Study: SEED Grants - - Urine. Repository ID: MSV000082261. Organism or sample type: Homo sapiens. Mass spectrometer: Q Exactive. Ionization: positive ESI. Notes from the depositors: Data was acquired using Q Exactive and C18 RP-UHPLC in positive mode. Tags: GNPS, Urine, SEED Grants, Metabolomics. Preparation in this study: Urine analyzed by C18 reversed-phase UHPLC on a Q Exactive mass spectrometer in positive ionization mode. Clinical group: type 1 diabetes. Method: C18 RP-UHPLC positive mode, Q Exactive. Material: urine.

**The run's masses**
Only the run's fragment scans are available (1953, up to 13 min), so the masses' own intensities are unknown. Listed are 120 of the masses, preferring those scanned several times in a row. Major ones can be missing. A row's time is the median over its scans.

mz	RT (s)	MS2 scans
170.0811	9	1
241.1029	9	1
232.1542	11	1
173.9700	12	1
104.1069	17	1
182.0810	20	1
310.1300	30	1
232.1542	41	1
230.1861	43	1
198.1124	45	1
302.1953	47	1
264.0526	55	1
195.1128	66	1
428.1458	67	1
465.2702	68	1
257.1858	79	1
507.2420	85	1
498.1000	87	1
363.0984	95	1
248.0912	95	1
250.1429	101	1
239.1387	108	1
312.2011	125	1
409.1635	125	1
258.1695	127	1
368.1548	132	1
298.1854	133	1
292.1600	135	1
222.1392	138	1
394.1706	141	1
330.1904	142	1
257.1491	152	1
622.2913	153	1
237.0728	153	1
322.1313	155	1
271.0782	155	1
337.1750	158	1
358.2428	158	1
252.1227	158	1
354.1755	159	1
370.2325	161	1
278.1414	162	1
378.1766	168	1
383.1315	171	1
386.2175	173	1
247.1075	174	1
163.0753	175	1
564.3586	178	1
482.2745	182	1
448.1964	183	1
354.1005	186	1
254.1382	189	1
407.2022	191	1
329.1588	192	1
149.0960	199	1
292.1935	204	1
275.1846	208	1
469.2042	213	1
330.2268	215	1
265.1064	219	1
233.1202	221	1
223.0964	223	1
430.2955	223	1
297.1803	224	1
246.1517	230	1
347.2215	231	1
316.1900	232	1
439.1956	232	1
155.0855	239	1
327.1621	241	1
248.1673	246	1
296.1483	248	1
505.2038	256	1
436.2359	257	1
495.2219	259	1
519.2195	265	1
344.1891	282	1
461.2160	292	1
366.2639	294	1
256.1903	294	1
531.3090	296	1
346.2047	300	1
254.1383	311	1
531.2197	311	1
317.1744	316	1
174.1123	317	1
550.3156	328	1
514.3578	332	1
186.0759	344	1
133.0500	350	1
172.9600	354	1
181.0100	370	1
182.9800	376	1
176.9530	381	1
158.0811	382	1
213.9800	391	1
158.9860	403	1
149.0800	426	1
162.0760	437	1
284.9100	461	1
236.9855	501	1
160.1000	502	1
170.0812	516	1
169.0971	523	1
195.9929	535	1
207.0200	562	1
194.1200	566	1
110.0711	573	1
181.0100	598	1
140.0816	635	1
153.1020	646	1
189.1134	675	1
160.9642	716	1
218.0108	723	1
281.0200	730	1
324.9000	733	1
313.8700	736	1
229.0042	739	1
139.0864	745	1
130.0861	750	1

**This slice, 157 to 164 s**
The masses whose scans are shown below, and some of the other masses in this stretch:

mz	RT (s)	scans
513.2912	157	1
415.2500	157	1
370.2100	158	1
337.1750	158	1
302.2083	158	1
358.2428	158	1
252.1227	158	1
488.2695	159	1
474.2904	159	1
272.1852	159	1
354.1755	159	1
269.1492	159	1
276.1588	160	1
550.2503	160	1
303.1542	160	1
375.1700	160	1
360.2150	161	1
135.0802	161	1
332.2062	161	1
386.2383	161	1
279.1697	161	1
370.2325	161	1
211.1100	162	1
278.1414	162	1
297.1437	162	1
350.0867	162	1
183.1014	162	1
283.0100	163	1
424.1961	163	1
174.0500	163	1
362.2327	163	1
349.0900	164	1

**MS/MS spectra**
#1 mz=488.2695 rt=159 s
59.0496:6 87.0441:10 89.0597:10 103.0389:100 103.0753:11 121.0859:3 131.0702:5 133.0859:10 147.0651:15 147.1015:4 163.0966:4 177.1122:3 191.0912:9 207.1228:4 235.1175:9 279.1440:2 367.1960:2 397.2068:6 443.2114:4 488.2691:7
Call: Ion C20H42NO12+, likely [M+NH4]+ of C20H38O12; structure open. Estimated probability 0.90. Likely class: Carboxylic acids and derivatives.
Peaks:
59.0496 C3H7O+
87.0441 C4H7O2+
89.0597 C4H9O2+
103.0389 C4H7O3+
103.0753 C5H11O2+
131.0702 C6H11O3+
133.0859 C6H13O3+
147.0651 C6H11O4+
191.0912 C8H15O5+
207.1228 C9H19O5+
235.1175 C10H19O6+
397.2068 C17H33O10+
488.2691 C20H42NO12+ precursor
Chance of each structure for C20H38O12 [M+NH4]+:
CCOC(=O)COCCOCCOCCOCCOCCOCCOCCOCC(=O)O (in silico), p=0.15
COC(=O)CCOCCOCCOCCOCCOCCOCCOCCOCC(=O)O, p=0.13
COC(=O)COCCOCCOCCOCCOCCOCCOCCOCC(=O)OC, p=0.04
CC(=O)OCCOCCOCCOCCOCCOCCOCCOCCOCC(=O)O, p=0.03
none of these, p=0.65

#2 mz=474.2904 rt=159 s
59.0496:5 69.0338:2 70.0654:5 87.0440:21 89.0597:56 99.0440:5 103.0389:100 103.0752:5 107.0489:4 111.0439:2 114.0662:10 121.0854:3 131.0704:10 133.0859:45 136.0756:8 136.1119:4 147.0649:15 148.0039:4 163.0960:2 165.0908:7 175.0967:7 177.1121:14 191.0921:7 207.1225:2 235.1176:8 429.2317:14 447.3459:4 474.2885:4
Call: Ion C20H44NO11+, likely [M+NH4]+ of C20H40O11; structure open. Estimated probability 0.96.
Peaks:
59.0496 C3H7O+
87.0440 C4H7O2+
89.0597 C4H9O2+
99.0440 C5H7O2+
103.0389 C4H7O3+
103.0752 C5H11O2+
107.0489 C7H7O+
131.0704 C6H11O3+
133.0859 C6H13O3+
147.0649 C6H11O4+
165.0908 C10H13O2+
175.0967 C8H15O4+
177.1121 C8H17O4+
191.0921 C8H15O5+
235.1176 C10H19O6+
429.2317 C18H37O11+
474.2885 C20H44NO11+ precursor
Chance of each structure for C20H40O11 [M+NH4]+:
CCOC(=O)COCCOCCOCCOCCOCCOCCOCCOCCO (in silico), p=0.19
none of these, p=0.81

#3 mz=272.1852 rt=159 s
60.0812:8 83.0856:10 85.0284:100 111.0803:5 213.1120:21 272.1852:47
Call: CAR 7:1, C14H25NO4, [M+H]+; acylcarnitine by its class-specific fragments. Double-bond position and branching are not determined.
Peaks:
60.0812 C3H10N+
83.0856 C6H11+
85.0284 C4H5O2+
111.0803 C7H11O+
213.1120 C11H17O4+
272.1852 C14H26NO4+ precursor

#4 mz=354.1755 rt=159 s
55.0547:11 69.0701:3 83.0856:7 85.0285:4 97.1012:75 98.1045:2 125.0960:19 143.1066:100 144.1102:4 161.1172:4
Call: Ion C14H28NO9+, likely [M+NH4]+ of C14H24O9; structure open. Estimated probability 0.99.
Peaks:
55.0547 C4H7+
83.0856 C6H11+
97.1012 C7H13+
125.0960 C8H13O+
143.1066 C8H15O2+

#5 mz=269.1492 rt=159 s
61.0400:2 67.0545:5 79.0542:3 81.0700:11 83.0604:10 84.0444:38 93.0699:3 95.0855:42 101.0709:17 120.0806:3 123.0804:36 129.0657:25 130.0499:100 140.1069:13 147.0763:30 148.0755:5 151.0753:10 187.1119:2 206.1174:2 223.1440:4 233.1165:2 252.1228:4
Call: Ion C13H21N2O4+, likely [M+H]+ of C13H20N2O4; structure open. Estimated probability 0.75.
Peaks:
67.0545 C5H7+
81.0700 C6H9+
83.0604 C4H7N2+
84.0444 C4H6NO+
95.0855 C7H11+
101.0709 C4H9N2O+
123.0804 C8H11O+
129.0657 C5H9N2O2+
130.0499 C5H8NO3+
140.1069 C8H14NO+
147.0763 C5H11N2O3+
148.0755 C9H10NO+
151.0753 C9H11O2+
252.1228 C13H18NO4+

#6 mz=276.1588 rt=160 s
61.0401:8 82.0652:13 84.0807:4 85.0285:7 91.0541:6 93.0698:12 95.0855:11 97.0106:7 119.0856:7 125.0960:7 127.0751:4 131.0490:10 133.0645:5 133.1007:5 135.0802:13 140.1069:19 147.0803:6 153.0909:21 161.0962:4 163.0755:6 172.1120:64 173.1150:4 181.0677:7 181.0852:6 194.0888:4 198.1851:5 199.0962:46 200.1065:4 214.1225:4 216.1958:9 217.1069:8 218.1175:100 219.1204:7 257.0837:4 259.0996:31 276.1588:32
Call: Ion C16H22NO3+, likely [M+H]+ of C16H21NO3; structure open. Estimated probability 0.82.
Peaks:
82.0652 C5H8N+
85.0285 C4H5O2+
91.0541 C7H7+
93.0698 C7H9+
95.0855 C7H11+
119.0856 C9H11+
125.0960 C8H13O+
131.0490 C9H7O+
133.0645 C9H9O+
133.1007 C10H13+
135.0802 C9H11O+
140.1069 C8H14NO+
147.0803 C10H11O+
153.0909 C9H13O2+
163.0755 C10H11O2+
172.1120 C12H14N+
181.0852 C10H13O3+
200.1065 C13H14NO+
218.1175 C13H16NO2+
276.1588 C16H22NO3+ precursor

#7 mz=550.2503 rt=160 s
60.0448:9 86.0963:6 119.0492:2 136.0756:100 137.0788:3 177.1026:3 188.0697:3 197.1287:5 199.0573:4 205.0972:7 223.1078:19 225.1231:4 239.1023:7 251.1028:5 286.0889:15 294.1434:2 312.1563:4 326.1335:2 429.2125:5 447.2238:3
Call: Ion C25H36N5O9+, likely [M+H]+ of C25H35N5O9; structure open. Estimated probability 0.97. Likely class: Polypeptides.
Peaks:
60.0448 C2H6NO+
86.0963 C5H12N+
136.0756 C8H10NO+
197.1287 C10H17N2O2+
205.0972 C11H13N2O2+
223.1078 C11H15N2O3+
239.1023 C11H15N2O4+
251.1028 C12H15N2O4+
286.0889 C7H16N3O9+
312.1563 C14H22N3O5+
Chance of each structure for C25H35N5O9 [M+H]+:
CC(C)CC(NC(=O)C1CCC(=O)N1)C(=O)NC(CO)C(=O)NC(Cc1ccc(O)cc1)C(=O)NCC(=O)O (in silico), p=0.12
CCC(C)C(NC(=O)C1CCC(=O)N1)C(=O)NC(CO)C(=O)NC(Cc1ccc(O)cc1)C(=O)NCC(=O)O (in silico), p=0.04
none of these, p=0.84

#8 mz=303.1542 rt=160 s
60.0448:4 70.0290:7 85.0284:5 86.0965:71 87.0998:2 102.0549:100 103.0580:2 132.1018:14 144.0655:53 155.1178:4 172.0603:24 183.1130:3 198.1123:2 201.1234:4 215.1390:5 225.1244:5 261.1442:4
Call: Ion C13H23N2O6+, likely [M+H]+ of C13H22N2O6; structure open. Estimated probability 0.90. Likely class: Carboxylic acids and derivatives.
Peaks:
60.0448 C2H6NO+
70.0290 C3H4NO+
85.0284 C4H5O2+
86.0965 C5H12N+
102.0549 C4H8NO2+
132.1018 C6H14NO2+
144.0655 C6H10NO3+
172.0603 C7H10NO4+
201.1234 C9H17N2O3+
215.1390 C10H19N2O3+
261.1442 C11H21N2O5+

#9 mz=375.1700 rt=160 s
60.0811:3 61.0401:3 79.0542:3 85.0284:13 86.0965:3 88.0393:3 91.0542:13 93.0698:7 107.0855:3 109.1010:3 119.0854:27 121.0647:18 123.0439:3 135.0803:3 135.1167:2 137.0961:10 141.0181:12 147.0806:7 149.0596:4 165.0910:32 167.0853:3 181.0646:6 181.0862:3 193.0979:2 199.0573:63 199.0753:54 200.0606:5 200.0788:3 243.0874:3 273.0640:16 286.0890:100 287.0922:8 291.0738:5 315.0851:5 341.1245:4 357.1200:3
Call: Low-mass fragments fit 137.0961 C9H13O+, 121.0647 C8H9O+, 119.0854 C9H11+, 93.0698 C7H9+, 91.0542 C7H7+, 85.0284 C4H5O2+.

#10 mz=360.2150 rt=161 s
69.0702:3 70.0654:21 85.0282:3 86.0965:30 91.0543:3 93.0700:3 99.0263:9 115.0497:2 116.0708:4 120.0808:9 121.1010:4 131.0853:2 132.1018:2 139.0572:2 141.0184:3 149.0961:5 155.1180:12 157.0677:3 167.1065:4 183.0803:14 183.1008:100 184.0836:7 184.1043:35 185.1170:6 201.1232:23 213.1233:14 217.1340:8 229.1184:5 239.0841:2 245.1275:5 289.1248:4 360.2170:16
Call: Low-mass fragments fit 155.1180 C8H15N2O+, 149.0961 C10H13O+, 120.0808 C8H10N+, 86.0965 C5H12N+, 70.0654 C4H8N+.

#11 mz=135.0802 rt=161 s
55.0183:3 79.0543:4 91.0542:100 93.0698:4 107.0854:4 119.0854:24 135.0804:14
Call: Ion formula C9H11O+; adduct and structure open. Estimated probability 1.00.
Peaks:
91.0542 C7H7+
93.0698 C7H9+
135.0804 C9H11O+ precursor

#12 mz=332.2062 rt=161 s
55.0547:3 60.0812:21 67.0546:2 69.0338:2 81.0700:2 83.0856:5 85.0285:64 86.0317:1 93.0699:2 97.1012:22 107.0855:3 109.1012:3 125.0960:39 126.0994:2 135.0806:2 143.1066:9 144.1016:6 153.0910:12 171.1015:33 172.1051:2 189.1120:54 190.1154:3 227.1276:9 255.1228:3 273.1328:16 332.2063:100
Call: CAR 9:1;O2, C16H29NO6, [M+H]+; acylcarnitine by its class-specific fragments. The places of the oxygens and of any double bond are not determined.
Peaks:
55.0547 C4H7+
60.0812 C3H10N+
83.0856 C6H11+
85.0285 C4H5O2+
97.1012 C7H13+
107.0855 C8H11+
109.1012 C8H13+
125.0960 C8H13O+
143.1066 C8H15O2+
144.1016 C7H14NO2+
153.0910 C9H13O2+
171.1015 C9H15O3+
189.1120 C9H17O4+
227.1276 C12H19O4+
255.1228 C13H19O5+
273.1328 C13H21O6+
332.2063 C16H30NO6+ precursor

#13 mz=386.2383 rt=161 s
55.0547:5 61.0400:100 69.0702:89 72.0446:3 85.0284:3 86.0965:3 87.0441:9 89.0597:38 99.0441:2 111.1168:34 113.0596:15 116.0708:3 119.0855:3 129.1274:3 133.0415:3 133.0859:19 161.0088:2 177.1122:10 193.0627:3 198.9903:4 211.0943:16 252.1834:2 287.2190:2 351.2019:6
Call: Ion C16H36NO9+, likely [M+NH4]+ of C16H32O9; structure open. This scan alone may not settle the call. Estimated probability 0.90.
Peaks:
55.0547 C4H7+
69.0702 C5H9+
87.0441 C4H7O2+
89.0597 C4H9O2+
111.1168 C8H15+
113.0596 C6H9O2+
133.0859 C6H13O3+
177.1122 C8H17O4+
351.2019 C16H31O8+

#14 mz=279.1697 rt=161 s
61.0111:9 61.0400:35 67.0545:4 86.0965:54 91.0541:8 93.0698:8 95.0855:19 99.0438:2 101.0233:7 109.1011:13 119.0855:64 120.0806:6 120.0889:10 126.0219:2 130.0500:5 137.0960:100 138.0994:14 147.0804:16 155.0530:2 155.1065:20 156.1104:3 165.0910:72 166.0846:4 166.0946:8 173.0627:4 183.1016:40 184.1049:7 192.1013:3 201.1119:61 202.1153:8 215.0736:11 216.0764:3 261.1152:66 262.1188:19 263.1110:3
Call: Likely H-Leu-Phe-OH, CC(C)CC(N)C(=O)NC(Cc1ccccc1)C(=O)O or a close isomer (C15H22N2O3, [M+H]+). Estimated probability 0.76. Likely class: Carboxylic acids and derivatives. This scan alone may not settle the call.
Peaks:
86.0965 C5H12N+
91.0541 C7H7+
93.0698 C7H9+
95.0855 C7H11+
101.0233 C4H5O3+
109.1011 C8H13+
119.0855 C9H11+
120.0806 C8H10N+
130.0500 C5H8NO3+
137.0960 C9H13O+
147.0804 C10H11O+
155.1065 C9H15O2+
165.0910 C10H13O2+
183.1016 C10H15O3+
Chance of each structure for C15H22N2O3 [M+H]+:
H-Leu-Phe-OH, CC(C)CC(N)C(=O)NC(Cc1ccccc1)C(=O)O, p=0.47
H-Ile-Phe, CCC(C)C(N)C(=O)NC(Cc1ccccc1)C(=O)O, p=0.07
none of these, p=0.46

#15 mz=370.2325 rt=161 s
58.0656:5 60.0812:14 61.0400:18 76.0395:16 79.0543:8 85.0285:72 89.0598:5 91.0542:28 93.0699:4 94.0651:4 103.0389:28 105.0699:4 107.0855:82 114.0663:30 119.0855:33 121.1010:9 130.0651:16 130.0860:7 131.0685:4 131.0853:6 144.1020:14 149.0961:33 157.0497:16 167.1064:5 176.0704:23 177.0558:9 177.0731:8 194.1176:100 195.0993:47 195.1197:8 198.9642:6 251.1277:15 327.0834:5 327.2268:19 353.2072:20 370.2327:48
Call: Formula C18H31N3O5 ([M+H]+), rings plus double bonds: 5. No structure assigned.
Peaks:
58.0656 C3H8N+
60.0812 C3H10N+
76.0395 C2H6NO2+
79.0543 C6H7+
85.0285 C4H5O2+
91.0542 C7H7+
94.0651 C6H8N+
103.0389 C4H7O3+
107.0855 C8H11+
114.0663 C4H8N3O+
119.0855 C9H11+
121.1010 C9H13+
130.0651 C9H8N+
130.0860 C6H12NO2+
131.0853 C10H11+
144.1020 C7H14NO2+
149.0961 C10H13O+
157.0497 C7H9O4+
167.1064 C10H15O2+
176.0704 C10H10NO2+
194.1176 C11H16NO2+
195.0993 C9H13N3O2+•
251.1277 C14H19O4+
327.2268 C17H31N2O4+
353.2072 C18H29N2O5+
370.2327 C18H32N3O5+ precursor

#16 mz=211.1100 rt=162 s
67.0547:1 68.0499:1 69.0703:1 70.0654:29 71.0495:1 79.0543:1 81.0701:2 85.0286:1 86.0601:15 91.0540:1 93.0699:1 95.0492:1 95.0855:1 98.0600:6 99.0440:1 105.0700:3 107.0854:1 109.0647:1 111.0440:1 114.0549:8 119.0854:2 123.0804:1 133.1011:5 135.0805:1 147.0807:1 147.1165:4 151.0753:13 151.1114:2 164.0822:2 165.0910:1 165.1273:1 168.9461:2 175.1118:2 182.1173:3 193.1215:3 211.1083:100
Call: Ion formula probably C10H15N2O3+. Estimated probability 0.83.
Peaks:
70.0654 C4H8N+
79.0543 C6H7+
81.0701 C6H9+
86.0601 C4H8NO+
91.0540 C7H7+
93.0699 C7H9+
98.0600 C5H8NO+
99.0440 C5H7O2+
105.0700 C8H9+
107.0854 C8H11+
109.0647 C7H9O+
114.0549 C5H8NO2+
119.0854 C9H11+
123.0804 C8H11O+
151.0753 C9H11O2+
211.1083 C10H15N2O3+ precursor

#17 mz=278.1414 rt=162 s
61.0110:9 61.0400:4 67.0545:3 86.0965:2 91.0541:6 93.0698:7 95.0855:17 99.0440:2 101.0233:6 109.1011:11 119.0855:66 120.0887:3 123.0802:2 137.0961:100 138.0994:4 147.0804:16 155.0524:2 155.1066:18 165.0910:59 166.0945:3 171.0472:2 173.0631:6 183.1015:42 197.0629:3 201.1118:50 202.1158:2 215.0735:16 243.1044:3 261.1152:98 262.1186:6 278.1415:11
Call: Ion formula C12H24NO4S+; adduct and structure open. Estimated probability 0.99.
Peaks:
61.0110 C2H5S+
91.0541 C7H7+
93.0698 C7H9+
95.0855 C7H11+
101.0233 C4H5O3+
109.1011 C8H13+
119.0855 C9H11+
137.0961 C9H13O+
147.0804 C10H11O+
155.1066 C9H15O2+
165.0910 C10H13O2+
173.0631 C8H13O2S+
183.1015 C10H15O3+
201.1118 C10H17O4+
215.0735 C10H15O3S+
261.1152 C12H21O4S+
278.1415 C12H24NO4S+ precursor

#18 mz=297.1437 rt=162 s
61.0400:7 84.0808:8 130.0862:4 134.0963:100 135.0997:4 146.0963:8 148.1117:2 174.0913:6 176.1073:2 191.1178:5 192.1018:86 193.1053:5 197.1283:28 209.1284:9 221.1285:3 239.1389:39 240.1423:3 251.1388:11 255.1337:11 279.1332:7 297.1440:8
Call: Ion C14H21N2O5+, likely [M+H]+ of C14H20N2O5; structure open. Estimated probability 0.99. Likely class: Carboxylic acids and derivatives.
Peaks:
84.0808 C5H10N+
130.0862 C6H12NO2+
134.0963 C9H12N+
146.0963 C10H12N+
174.0913 C11H12NO+
191.1178 C11H15N2O+
192.1018 C11H14NO2+
197.1283 C10H17N2O2+
209.1284 C11H17N2O2+
239.1389 C12H19N2O3+
251.1388 C13H19N2O3+
255.1337 C12H19N2O4+
279.1332 C14H19N2O4+
297.1440 C14H21N2O5+ precursor
Chance of each structure for C14H20N2O5 [M+H]+:
CC(=O)NC(CCCCn1cccc1C(=O)CO)C(=O)O (in silico), p=0.11
CC(=O)NC(CCCCn1c(C=O)ccc1CO)C(=O)O (in silico), p=0.03
none of these, p=0.86

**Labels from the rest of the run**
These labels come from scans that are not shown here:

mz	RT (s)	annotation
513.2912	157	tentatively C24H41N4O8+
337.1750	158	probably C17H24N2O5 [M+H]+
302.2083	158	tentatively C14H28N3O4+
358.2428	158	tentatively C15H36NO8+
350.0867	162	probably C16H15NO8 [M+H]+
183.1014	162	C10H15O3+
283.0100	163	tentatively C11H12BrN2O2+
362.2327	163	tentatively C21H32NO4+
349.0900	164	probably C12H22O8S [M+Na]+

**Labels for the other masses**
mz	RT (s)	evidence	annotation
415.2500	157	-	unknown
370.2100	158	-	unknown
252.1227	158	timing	probably [M+H-NH3]+ of the molecule that gives 269.1492 (C13H20N2O4)
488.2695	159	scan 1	probably C20H38O12 [M+NH4]+
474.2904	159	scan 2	probably C20H40O11 [M+NH4]+, in a PEG-type series, so probably a contaminant
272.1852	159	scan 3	CAR 7:1, C14H25NO4 [M+H]+
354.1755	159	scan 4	probably C14H24O9 [M+NH4]+
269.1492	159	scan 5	probably C13H20N2O4 [M+H]+
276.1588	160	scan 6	probably C16H21NO3 [M+H]+
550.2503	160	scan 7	probably C25H35N5O9 [M+H]+
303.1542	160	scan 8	probably C13H22N2O6 [M+H]+
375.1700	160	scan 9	unknown
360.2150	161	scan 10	unknown
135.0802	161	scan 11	C9H11O+
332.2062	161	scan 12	CAR 9:1;O2, C16H29NO6 [M+H]+
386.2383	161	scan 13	probably C16H32O9 [M+NH4]+, in a PEG-type series, so probably a contaminant
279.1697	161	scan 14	likely H-Leu-Phe-OH or an isomer, C15H22N2O3 [M+H]+
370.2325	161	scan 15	probably C18H31N3O5 [M+H]+
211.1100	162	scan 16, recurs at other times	tentatively C10H15N2O3+ (perhaps background, or a peak's tail)
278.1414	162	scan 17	C12H24NO4S+
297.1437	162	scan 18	probably C14H20N2O5 [M+H]+
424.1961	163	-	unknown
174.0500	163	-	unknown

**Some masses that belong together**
- At 159 s, 2 masses probably come from one molecule, C13H20N2O4: 269.1492 [M+H]+ and 252.1227 [M+H-NH3]+.